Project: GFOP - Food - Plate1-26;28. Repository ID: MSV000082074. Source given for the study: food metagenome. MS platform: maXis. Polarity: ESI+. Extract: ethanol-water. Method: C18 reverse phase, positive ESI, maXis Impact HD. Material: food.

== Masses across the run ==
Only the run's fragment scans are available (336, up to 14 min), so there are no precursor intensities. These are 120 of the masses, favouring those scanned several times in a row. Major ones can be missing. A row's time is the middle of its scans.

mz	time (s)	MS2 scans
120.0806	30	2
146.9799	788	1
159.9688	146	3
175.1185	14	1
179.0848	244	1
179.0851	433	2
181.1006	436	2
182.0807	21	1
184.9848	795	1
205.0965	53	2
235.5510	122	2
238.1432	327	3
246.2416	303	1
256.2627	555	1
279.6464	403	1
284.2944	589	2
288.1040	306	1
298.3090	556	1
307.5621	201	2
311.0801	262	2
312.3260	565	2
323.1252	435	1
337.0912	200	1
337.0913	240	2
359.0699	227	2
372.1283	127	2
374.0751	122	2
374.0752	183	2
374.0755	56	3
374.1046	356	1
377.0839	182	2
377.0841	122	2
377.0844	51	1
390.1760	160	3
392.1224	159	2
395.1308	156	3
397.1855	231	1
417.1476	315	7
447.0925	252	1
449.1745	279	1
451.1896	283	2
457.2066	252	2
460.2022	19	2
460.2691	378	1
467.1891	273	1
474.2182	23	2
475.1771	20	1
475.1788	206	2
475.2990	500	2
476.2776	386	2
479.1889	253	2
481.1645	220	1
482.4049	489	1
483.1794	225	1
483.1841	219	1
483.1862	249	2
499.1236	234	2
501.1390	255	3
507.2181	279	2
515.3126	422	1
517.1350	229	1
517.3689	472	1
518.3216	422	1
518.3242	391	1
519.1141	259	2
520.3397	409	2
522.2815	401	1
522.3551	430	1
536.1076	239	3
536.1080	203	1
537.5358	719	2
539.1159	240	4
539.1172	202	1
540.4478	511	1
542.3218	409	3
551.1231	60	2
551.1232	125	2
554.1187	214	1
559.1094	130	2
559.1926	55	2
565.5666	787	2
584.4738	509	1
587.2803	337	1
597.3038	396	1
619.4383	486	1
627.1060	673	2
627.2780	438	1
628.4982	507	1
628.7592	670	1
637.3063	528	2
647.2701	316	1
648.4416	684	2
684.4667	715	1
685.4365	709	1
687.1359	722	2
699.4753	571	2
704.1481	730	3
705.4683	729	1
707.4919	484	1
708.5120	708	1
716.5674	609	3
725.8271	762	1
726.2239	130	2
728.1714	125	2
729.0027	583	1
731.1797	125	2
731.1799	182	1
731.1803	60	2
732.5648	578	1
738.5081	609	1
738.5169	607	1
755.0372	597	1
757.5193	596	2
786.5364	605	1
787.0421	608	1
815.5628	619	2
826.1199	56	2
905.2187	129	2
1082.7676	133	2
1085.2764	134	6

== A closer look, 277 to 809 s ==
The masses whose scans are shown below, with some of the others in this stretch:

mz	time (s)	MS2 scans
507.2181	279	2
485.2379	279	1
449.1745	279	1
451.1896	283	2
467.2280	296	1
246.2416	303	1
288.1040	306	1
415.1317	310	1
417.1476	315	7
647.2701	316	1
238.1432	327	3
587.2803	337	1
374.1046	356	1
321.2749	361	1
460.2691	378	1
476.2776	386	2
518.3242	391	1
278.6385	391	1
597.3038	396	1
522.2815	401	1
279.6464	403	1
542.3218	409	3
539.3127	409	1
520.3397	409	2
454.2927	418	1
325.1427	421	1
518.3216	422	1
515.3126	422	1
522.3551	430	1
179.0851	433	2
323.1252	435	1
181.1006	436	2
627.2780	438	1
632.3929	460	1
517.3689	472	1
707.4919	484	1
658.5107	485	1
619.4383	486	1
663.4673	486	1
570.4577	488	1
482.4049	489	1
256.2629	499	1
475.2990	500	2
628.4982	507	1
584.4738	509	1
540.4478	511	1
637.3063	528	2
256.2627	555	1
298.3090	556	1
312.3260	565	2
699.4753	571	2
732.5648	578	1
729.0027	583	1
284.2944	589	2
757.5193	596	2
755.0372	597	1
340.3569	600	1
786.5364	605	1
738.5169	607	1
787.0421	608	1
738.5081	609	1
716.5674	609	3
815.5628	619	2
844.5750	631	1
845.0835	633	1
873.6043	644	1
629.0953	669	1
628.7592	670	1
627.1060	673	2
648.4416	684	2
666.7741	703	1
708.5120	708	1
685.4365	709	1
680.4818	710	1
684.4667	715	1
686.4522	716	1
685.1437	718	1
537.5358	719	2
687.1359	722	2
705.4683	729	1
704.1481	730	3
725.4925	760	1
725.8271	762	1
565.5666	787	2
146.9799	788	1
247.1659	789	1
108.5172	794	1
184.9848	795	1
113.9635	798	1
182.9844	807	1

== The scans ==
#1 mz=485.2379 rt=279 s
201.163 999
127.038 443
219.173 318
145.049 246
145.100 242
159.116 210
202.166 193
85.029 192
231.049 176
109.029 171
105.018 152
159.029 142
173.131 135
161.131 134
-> Ion formula C24H37O10+; adduct and structure open. Estimated probability 0.99.
Peak assignments: 85.029 = C4H5O2+; 105.018 = C3H5O4+; 109.029 = C6H5O2+; 127.038 = C6H7O3+; 145.049 = C6H9O4+; 145.100 = C11H13+; 159.029 = C6H7O5+; 159.116 = C12H15+; 161.131 = C12H17+; 173.131 = C13H17+; 201.163 = C15H21+; 219.173 = C15H23O+; 231.049 = C9H11O7+

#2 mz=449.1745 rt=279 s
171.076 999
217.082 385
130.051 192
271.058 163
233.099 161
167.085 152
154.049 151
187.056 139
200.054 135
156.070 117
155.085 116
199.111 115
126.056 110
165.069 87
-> Fragments with one fitting formula: 155.085 C12H11+, 126.056 C6H8NO2+. Candidate ion formulas, none certain: C16H30N2NaO11+, score 0.23. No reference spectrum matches.

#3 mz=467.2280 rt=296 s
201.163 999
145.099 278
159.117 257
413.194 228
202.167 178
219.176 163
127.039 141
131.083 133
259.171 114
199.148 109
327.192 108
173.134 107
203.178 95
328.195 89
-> Best ion formula, uncertain: C24H35O9+. Estimated probability 0.51.
Peak assignments: 127.039 = C6H7O3+; 159.117 = C12H15+; 199.148 = C15H19+; 201.163 = C15H21+; 203.178 = C15H23+; 413.194 = C24H29O6+ (loss of 3 H2O)

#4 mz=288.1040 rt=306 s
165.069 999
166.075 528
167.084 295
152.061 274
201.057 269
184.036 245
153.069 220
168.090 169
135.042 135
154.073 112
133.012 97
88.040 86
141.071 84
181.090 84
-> Fragments with one fitting formula: 88.040 C3H6NO2+. Formula: undetermined. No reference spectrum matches.

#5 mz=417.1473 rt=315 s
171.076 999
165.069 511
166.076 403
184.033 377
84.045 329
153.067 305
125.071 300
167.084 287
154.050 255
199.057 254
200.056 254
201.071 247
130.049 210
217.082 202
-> Fragments with one fitting formula: 154.050 C7H8NO3+, 130.049 C5H8NO3+, 84.045 C4H6NO+. Formula: undetermined. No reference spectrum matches.

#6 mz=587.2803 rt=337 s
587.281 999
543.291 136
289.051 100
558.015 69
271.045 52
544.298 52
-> C30H44NaO10+; most likely C30H44O10 as [M+Na]+. No structure assigned. Estimated probability 0.76.
Possible structures for C30H44O10 [M+Na]+ (probability): COC1CC(OC2CCC3(C(=O)O)C4CCC5(C)C(C6=CC(=O)OC6)CCC5(O)C4CCC3(O)C2)OC(C)C1O (36%); COC1C(O)CC(C)OC1OC1CCC2(C(=O)O)C3CCC4(C)C(C5=CC(=O)OC5)CCC4(O)C3CCC2(O)C1 (6%); COCC(=O)OC1C(O)C(OCC23CC4C(C)CCC4C4(C=O)CC2C=C(C(C)C)C43C(=O)O)OC(C)C1OC (5%); COC1C(O)C(C)OC(OC2CCC3(C(=O)O)C(CCC4C3CCC3(C)C(C5=CC(=O)OC5)CCC43O)C2)C1O (5%); something else (48%)
Peak assignments: 271.045 = C11H11O8+; 289.051 = C9H14NaO9+; 543.291 = C29H44NaO8+ (loss of CO2); 587.281 = C30H44NaO10+ (precursor)

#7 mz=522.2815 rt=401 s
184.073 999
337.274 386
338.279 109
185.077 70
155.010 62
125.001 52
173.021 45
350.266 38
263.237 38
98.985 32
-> Tentatively the lipid LPS 18:2 (C24H44NO9P, [M+H]+). Estimated probability 0.66.
Peak assignments: 155.010 = C3H8O5P+; 173.021 = C3H10O6P+; 184.073 = C5H15NO4P+; 337.274 = C21H37O3+

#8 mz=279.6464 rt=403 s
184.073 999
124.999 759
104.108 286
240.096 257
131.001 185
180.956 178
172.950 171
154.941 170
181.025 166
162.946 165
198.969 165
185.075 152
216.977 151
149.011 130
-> Formula: undetermined. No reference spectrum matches.

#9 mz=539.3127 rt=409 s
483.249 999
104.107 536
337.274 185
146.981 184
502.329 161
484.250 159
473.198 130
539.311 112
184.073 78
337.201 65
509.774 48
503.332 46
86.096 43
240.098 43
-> Precursor loses C4H8 to 483.249. Fragments with one fitting formula: 104.107 C5H14NO+. Formula: undetermined. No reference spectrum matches.

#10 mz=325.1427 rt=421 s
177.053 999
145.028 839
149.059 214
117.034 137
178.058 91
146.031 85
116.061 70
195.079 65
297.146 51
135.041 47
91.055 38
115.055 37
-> C20H21O4+; most likely C20H20O4 as [M+H]+. No structure assigned. Estimated probability 0.76.
Peak assignments: 117.034 = C8H5O+; 145.028 = C9H5O2+; 149.059 = C9H9O2+; 177.053 = C10H9O3+; 195.079 = C14H11O+; 297.146 = C19H21O3+ (loss of CO)

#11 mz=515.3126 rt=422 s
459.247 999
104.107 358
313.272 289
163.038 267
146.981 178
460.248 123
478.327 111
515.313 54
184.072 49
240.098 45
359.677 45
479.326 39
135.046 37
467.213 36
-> Precursor loses C4H8 to 459.247. Fragments with one fitting formula: 104.107 C5H14NO+. Formula: undetermined. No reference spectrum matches.

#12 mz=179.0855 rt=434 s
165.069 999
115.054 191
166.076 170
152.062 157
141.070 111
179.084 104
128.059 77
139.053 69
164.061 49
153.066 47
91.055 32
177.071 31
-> Best ion formula, uncertain: C14H11+. Estimated probability 0.89.
Peak assignments: 115.054 = C9H7+ (loss of C5H4); 139.053 = C11H7+ (loss of C3H4); 141.070 = C11H9+ (loss of C3H2); 152.062 = C12H8+•; 165.069 = C13H9+ (loss of CH2); 179.084 = C14H11+ (precursor)

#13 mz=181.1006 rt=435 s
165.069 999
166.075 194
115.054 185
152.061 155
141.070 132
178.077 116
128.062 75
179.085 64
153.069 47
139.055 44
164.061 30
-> Best ion formula, uncertain: C14H13+. Estimated probability 0.53.
Peak assignments: 115.054 = C9H7+ (loss of C5H6); 139.055 = C11H7+ (loss of C3H6); 141.070 = C11H9+ (loss of C3H4); 152.061 = C12H8+•; 153.069 = C12H9+ (loss of C2H4); 165.069 = C13H9+ (loss of CH4)

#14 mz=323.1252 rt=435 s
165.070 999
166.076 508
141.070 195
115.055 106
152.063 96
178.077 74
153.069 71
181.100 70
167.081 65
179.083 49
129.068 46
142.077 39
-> Fragments with one fitting formula: 141.070 C11H9+, 115.055 C9H7+. Candidate ion formulas, none certain: C18H20NaO4+, score 0.28. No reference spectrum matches.

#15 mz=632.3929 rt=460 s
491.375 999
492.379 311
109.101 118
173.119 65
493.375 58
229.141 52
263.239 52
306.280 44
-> Ion formula C32H59NO9P+; adduct and structure open. Estimated probability 0.97.
Peak assignments: 109.101 = C8H13+; 306.280 = C20H36NO+; 491.375 = C30H51O5+

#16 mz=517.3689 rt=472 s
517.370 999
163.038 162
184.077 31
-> Best ion formula, uncertain: C26H54NaO8+. Another ion of the same compound would help confirm this.

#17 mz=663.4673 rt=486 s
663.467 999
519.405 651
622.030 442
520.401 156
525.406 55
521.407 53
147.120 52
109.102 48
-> Best ion formula, uncertain: C33H68NaO11+. Estimated probability 0.90. Class: Organooxygen compounds. Another ion of the same compound would help confirm this.
Peak assignments: 109.102 = C8H13+; 519.405 = C32H55O5+; 663.467 = C33H68NaO11+ (precursor)

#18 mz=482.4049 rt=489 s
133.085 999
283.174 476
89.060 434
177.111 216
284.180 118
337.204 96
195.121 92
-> C25H56NO7+; most likely C25H52O7 as [M+NH4]+. No structure assigned. Estimated probability 0.87. Class: Organooxygen compounds.
Possible structures for C25H52O7 [M+NH4]+ (probability): CCCCCCCCCCCCCOCCOCCOCCOCCOCCOCCO (24%); CCCCCCCCCCCC(C)OCCOCCOCCOCCOCCOCCO (in silico) (8%); something else (68%)
Peak assignments: 195.121 = C8H19O5+; 283.174 = C12H27O7+

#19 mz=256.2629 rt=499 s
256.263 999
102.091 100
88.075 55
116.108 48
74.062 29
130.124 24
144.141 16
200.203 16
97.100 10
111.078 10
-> C16H34NO+; most likely C16H33NO as [M+H]+. No structure assigned. This scan alone may not settle the call. Estimated probability 0.88.
Possible structures for C16H33NO [M+H]+ (probability): Palmitamide, CCCCCCCCCCCCCCCC(N)=O (29%); N,N-dimethyltetradecanamide, CCCCCCCCCCCCCC(=O)N(C)C (10%); something else (61%)
Peak assignments: 88.075 = C4H10NO+; 102.091 = C5H12NO+; 256.263 = C16H34NO+ (precursor)

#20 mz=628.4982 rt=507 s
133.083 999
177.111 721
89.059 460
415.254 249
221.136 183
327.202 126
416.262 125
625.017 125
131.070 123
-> C32H70NO10+; most likely C32H66O10 as [M+NH4]+. No structure assigned. Estimated probability 0.76.
Possible structures for C32H66O10 [M+NH4]+ (probability): CCCCCCCCCCCCCCOCCOCCOCCOCCOCCOCCOCCOCCOCCO (51%); something else (49%)
Peak assignments: 89.059 = C4H9O2+; 131.070 = C6H11O3+; 177.111 = C8H17O4+; 327.202 = C14H31O8+; 415.254 = C18H39O10+

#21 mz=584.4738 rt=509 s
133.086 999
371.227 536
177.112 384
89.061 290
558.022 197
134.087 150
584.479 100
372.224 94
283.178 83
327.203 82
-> [M+NH4]+ of C30H62O9; a weak lead is CCCCCCCCCCCCCCOCCOCCOCCOCCOCCOCCOCCOCCO or something close to it. Estimated probability 0.57. Class: Organooxygen compounds.
Peak assignments: 89.061 = C4H9O2+; 133.086 = C6H13O3+; 177.112 = C8H17O4+; 371.227 = C16H35O9+; 372.224 = C15H34NO9+

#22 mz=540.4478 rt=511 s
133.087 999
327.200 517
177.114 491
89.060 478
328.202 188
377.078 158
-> Ion formula C28H62NO8+; adduct and structure open. Estimated probability 0.98. Class: Organooxygen compounds.
Peak assignments: 327.200 = C14H31O8+

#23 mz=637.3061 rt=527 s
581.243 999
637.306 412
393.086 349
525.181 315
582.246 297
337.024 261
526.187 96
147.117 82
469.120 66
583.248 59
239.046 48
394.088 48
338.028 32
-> Best ion formula, uncertain: C33H51O8P2+. Estimated probability 0.58.
Possible structures for C33H50O8P2 [M+H]+ (probability): CC(C)(C)c1ccc(OP2(=O)OCC3(CO2)COP(=O)(Oc2ccc(C(C)(C)C)cc2C(C)(C)C)OC3)c(C(C)(C)C)c1 (47%); something else (53%)
Peak assignments: 147.117 = C11H15+; 239.046 = C11H12O4P+; 393.086 = C15H23O8P2+; 469.120 = C21H27O8P2+; 525.181 = C25H35O8P2+; 581.243 = C29H43O8P2+ (loss of C4H8); 637.306 = C33H51O8P2+ (precursor)

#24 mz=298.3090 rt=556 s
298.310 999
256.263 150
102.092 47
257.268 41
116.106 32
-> [M+H]+ of C19H39NO; a weak lead is N-ethylheptadecanamide, CCCCCCCCCCCCCCCCC(=O)NCC or something close to it. Estimated probability 0.51. Class: Fatty Acyls.
Peak assignments: 102.092 = C5H12NO+; 116.106 = C6H14NO+; 256.263 = C16H34NO+ (loss of C3H6); 298.310 = C19H40NO+ (precursor)

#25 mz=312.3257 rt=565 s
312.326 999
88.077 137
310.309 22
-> Ion formula C20H42NO+; adduct and structure open. This scan alone may not settle the call.

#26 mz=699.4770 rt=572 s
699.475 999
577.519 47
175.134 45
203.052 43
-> Best ion formula, uncertain: C40H68NaO8+. This scan alone may not settle the call. Estimated probability 0.75.
Peak assignments: 175.134 = C9H19O3+; 203.052 = C6H12NaO6+; 699.475 = C40H68NaO8+ (precursor)

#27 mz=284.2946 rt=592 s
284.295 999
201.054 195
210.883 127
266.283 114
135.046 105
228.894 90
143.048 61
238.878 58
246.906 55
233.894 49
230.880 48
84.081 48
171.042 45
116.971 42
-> Best ion formula, uncertain: C18H38NO+.

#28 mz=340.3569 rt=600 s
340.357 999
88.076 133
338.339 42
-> C22H46NO+; most likely C22H45NO as [M+H]+. No structure assigned. Estimated probability 0.93.
Possible structures for C22H45NO [M+H]+ (probability): 4-octadecylmorpholine, CCCCCCCCCCCCCCCCCCN1CCOCC1 (15%); N-octadecylbutanamide, CCCCCCCCCCCCCCCCCCNC(=O)CCC (4%); something else (81%)
Peak assignments: 88.076 = C4H10NO+; 340.357 = C22H46NO+ (precursor)

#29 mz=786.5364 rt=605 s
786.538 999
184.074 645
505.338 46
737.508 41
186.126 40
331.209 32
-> Best ion formula, uncertain: C46H77NO7P+. This scan alone may not settle the call. Estimated probability 0.61.
Peak assignments: 184.074 = C5H15NO4P+; 186.126 = C13H16N+; 786.538 = C46H77NO7P+ (precursor)

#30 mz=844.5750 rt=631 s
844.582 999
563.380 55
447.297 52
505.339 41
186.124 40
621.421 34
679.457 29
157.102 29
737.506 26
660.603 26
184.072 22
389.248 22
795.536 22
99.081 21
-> Best ion formula, uncertain: C47H84NNaO8P+.
Peak assignments: 99.081 = C6H11O+; 157.102 = C12H13+; 186.124 = C11H17NNa+; 563.380 = C31H57NaO5P+; 844.582 = C47H84NNaO8P+ (precursor)

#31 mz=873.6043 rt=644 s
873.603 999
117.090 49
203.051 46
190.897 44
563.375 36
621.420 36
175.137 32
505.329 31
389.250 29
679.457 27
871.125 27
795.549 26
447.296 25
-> Best ion formula, uncertain: C50H86N2O8P+. This scan alone may not settle the call.

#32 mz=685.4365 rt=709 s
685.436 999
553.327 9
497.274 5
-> Best ion formula, uncertain: C42H63NaO4P+. Another ion of the same compound would help confirm this.

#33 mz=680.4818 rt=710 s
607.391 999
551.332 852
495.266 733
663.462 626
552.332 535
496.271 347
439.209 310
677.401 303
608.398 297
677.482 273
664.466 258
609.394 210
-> [M+NH4]+ of C42H63O4P, probably Tris(2,4-di-tert-butylphenyl)phosphate, CC(C)(C)c1ccc(OP(=O)(Oc2ccc(C(C)(C)C)cc2C(C)(C)C)Oc2ccc(C(C)(C)C)cc2C(C)(C)C)c(C(C)(C)C)c1. Estimated probability 0.82.
Possible structures for C42H63O4P [M+NH4]+ (probability): Tris(2,4-di-tert-butylphenyl)phosphate, CC(C)(C)c1ccc(OP(=O)(Oc2ccc(C(C)(C)C)cc2C(C)(C)C)Oc2ccc(C(C)(C)C)cc2C(C)(C)C)c(C(C)(C)C)c1 (82%); something else (18%)
Peak assignments: 495.266 = C30H40O4P+; 552.332 = C34H49O4P+•; 607.391 = C38H56O4P+ (loss of C4H11N); 608.398 = C38H57O4P+•

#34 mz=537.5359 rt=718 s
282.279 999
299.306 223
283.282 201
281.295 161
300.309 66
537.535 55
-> [M+H]+ of C34H68N2O2; a weak lead is N-[2-(hexadecanoylamino)ethyl]hexadecanamide, CCCCCCCCCCCCCCCC(=O)NCCNC(=O)CCCCCCCCCCCCCCC or something close to it. Estimated probability 0.68. Class: Fatty Acyls.
Peak assignments: 281.295 = C18H37N2+; 282.279 = C18H36NO+; 299.306 = C18H39N2O+; 537.535 = C34H69N2O2+ (precursor)

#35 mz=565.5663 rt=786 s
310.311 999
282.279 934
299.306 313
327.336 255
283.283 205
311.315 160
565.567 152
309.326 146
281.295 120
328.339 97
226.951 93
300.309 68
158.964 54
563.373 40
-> [M+H]+ of C36H72N2O2; a weak lead is N-[2-(hexadecanoylamino)ethyl]octadecanamide, CCCCCCCCCCCCCCCCCC(=O)NCCNC(=O)CCCCCCCCCCCCCCC or something close to it. Estimated probability 0.64. Class: Fatty Acyls.
Peak assignments: 281.295 = C18H37N2+; 282.279 = C18H36NO+; 299.306 = C18H39N2O+; 309.326 = C20H41N2+; 310.311 = C20H40NO+; 327.336 = C20H43N2O+; 565.567 = C36H73N2O2+ (precursor)

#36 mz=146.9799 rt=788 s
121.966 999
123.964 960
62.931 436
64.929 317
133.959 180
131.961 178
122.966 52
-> Reads as inorganic or metal-containing ion. Estimated probability 0.80.

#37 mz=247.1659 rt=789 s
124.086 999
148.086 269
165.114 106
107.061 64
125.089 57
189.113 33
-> Best ion formula, uncertain: C12H19N6+. Estimated probability 0.74.
Peak assignments: 107.061 = C6H7N2+; 124.086 = C6H10N3+; 148.086 = C8H10N3+ (loss of C4H9N3); 165.114 = C8H13N4+ (loss of C4H6N2)

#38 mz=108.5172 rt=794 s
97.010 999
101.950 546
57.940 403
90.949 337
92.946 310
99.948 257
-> Reads as inorganic or metal-containing ion. Estimated probability 0.80.

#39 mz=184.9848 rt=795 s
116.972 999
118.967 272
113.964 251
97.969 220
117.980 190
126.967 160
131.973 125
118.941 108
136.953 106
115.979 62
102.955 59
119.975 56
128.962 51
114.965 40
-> Reads as inorganic or metal-containing ion. Estimated probability 0.80.

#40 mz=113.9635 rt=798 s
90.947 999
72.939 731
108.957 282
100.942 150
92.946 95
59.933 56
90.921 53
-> Reads as inorganic or metal-containing ion. Estimated probability 0.80.

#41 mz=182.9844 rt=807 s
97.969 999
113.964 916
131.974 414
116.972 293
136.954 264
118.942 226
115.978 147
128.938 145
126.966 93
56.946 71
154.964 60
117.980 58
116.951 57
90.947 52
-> Reads as inorganic or metal-containing ion. Estimated probability 0.80.

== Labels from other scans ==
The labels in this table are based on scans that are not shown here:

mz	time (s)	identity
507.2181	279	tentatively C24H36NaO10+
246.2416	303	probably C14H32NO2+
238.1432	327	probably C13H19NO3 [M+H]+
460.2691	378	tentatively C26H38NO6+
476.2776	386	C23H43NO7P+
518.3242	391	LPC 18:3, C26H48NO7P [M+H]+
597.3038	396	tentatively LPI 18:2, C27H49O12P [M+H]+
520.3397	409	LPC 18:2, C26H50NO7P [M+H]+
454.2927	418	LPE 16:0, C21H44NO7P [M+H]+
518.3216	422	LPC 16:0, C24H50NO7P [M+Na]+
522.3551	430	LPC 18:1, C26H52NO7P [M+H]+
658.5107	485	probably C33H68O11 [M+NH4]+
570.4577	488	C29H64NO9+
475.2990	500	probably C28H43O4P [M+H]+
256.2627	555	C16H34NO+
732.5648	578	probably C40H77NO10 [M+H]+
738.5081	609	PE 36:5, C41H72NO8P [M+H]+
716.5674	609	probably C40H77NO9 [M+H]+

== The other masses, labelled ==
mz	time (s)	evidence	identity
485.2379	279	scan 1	C24H37O10+
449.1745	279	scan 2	unassigned
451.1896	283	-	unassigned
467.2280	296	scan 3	tentatively C24H35O9+
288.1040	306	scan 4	unassigned
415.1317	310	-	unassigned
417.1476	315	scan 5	unassigned
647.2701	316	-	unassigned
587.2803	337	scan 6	probably C30H44O10 [M+Na]+
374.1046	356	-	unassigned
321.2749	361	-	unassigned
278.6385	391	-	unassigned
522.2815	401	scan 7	tentatively LPS 18:2, C24H44NO9P [M+H]+
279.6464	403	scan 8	unassigned
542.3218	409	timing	probably [M+Na]+ of the molecule that gives 520.3397 (LPC 18:2)
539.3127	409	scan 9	unassigned
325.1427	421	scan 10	probably C20H20O4 [M+H]+
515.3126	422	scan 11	unassigned
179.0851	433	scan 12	tentatively C14H11+
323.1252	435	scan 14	unassigned
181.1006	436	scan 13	tentatively C14H13+
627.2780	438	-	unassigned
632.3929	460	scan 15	C32H59NO9P+
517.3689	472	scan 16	tentatively C26H54NaO8+
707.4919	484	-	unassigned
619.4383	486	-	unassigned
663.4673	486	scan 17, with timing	probably [M+Na]+ of the molecule that gives 658.5107 (C33H68O11)
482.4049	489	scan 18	probably C25H52O7 [M+NH4]+
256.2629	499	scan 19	probably C16H33NO [M+H]+
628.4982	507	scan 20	probably C32H66O10 [M+NH4]+
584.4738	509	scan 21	tentatively CCCCCCCCCCCCCCOCCOCCOCCOCCOCCOCCOCCOCCO or an isomer, C30H62O9 [M+NH4]+, usually a lab contaminant
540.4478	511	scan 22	C28H62NO8+
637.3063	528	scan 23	tentatively C33H51O8P2+
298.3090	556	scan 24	tentatively N-ethylheptadecanamide or an isomer, C19H39NO [M+H]+, usually a lab contaminant
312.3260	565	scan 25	probably C20H42NO+
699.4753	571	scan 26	tentatively C40H68NaO8+
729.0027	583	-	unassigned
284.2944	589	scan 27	tentatively C18H38NO+
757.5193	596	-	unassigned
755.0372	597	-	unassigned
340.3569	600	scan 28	probably C22H45NO [M+H]+
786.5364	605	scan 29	tentatively C46H77NO7P+
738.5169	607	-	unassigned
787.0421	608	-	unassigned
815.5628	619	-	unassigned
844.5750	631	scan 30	tentatively C47H84NNaO8P+
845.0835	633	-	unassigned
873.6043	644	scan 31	tentatively C50H86N2O8P+
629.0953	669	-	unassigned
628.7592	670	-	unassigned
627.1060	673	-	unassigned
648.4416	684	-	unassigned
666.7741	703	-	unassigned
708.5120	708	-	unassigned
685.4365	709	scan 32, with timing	probably [M+Na]+ of the molecule that gives 680.4818 (likely Tris(2,4-di-tert-butylphenyl)phosphate), usually a lab contaminant
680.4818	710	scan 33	likely Tris(2,4-di-tert-butylphenyl)phosphate, C42H63O4P [M+NH4]+, usually a lab contaminant
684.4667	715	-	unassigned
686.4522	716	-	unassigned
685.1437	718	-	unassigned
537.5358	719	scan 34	tentatively N-[2-(hexadecanoylamino)ethyl]hexadecanamide or an isomer, C34H68N2O2 [M+H]+, usually a lab contaminant
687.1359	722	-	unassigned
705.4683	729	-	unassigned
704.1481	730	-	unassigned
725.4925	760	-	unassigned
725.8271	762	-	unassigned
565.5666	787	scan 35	tentatively N-[2-(hexadecanoylamino)ethyl]octadecanamide or an isomer, C36H72N2O2 [M+H]+, usually a lab contaminant
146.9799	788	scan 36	probably an inorganic or metal-containing ion
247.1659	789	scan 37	tentatively C12H19N6+
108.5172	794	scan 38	probably an inorganic or metal-containing ion
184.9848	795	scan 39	probably an inorganic or metal-containing ion
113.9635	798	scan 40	probably an inorganic or metal-containing ion
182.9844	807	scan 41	probably an inorganic or metal-containing ion

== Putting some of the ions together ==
- At 409 s, 2 masses probably come from one molecule, LPC 18:2 (C26H50NO7P): 520.3397 [M+H]+ and 542.3218 [M+Na]+.
- At 485 s, 2 masses probably come from one molecule, C33H68O11: 658.5107 [M+NH4]+ and 663.4673 [M+Na]+.
- At 710 s, 2 masses probably come from one molecule, likely Tris(2,4-di-tert-butylphenyl)phosphate (C42H63O4P), usually a lab contaminant: 680.4818 [M+NH4]+ and 685.4365 [M+Na]+.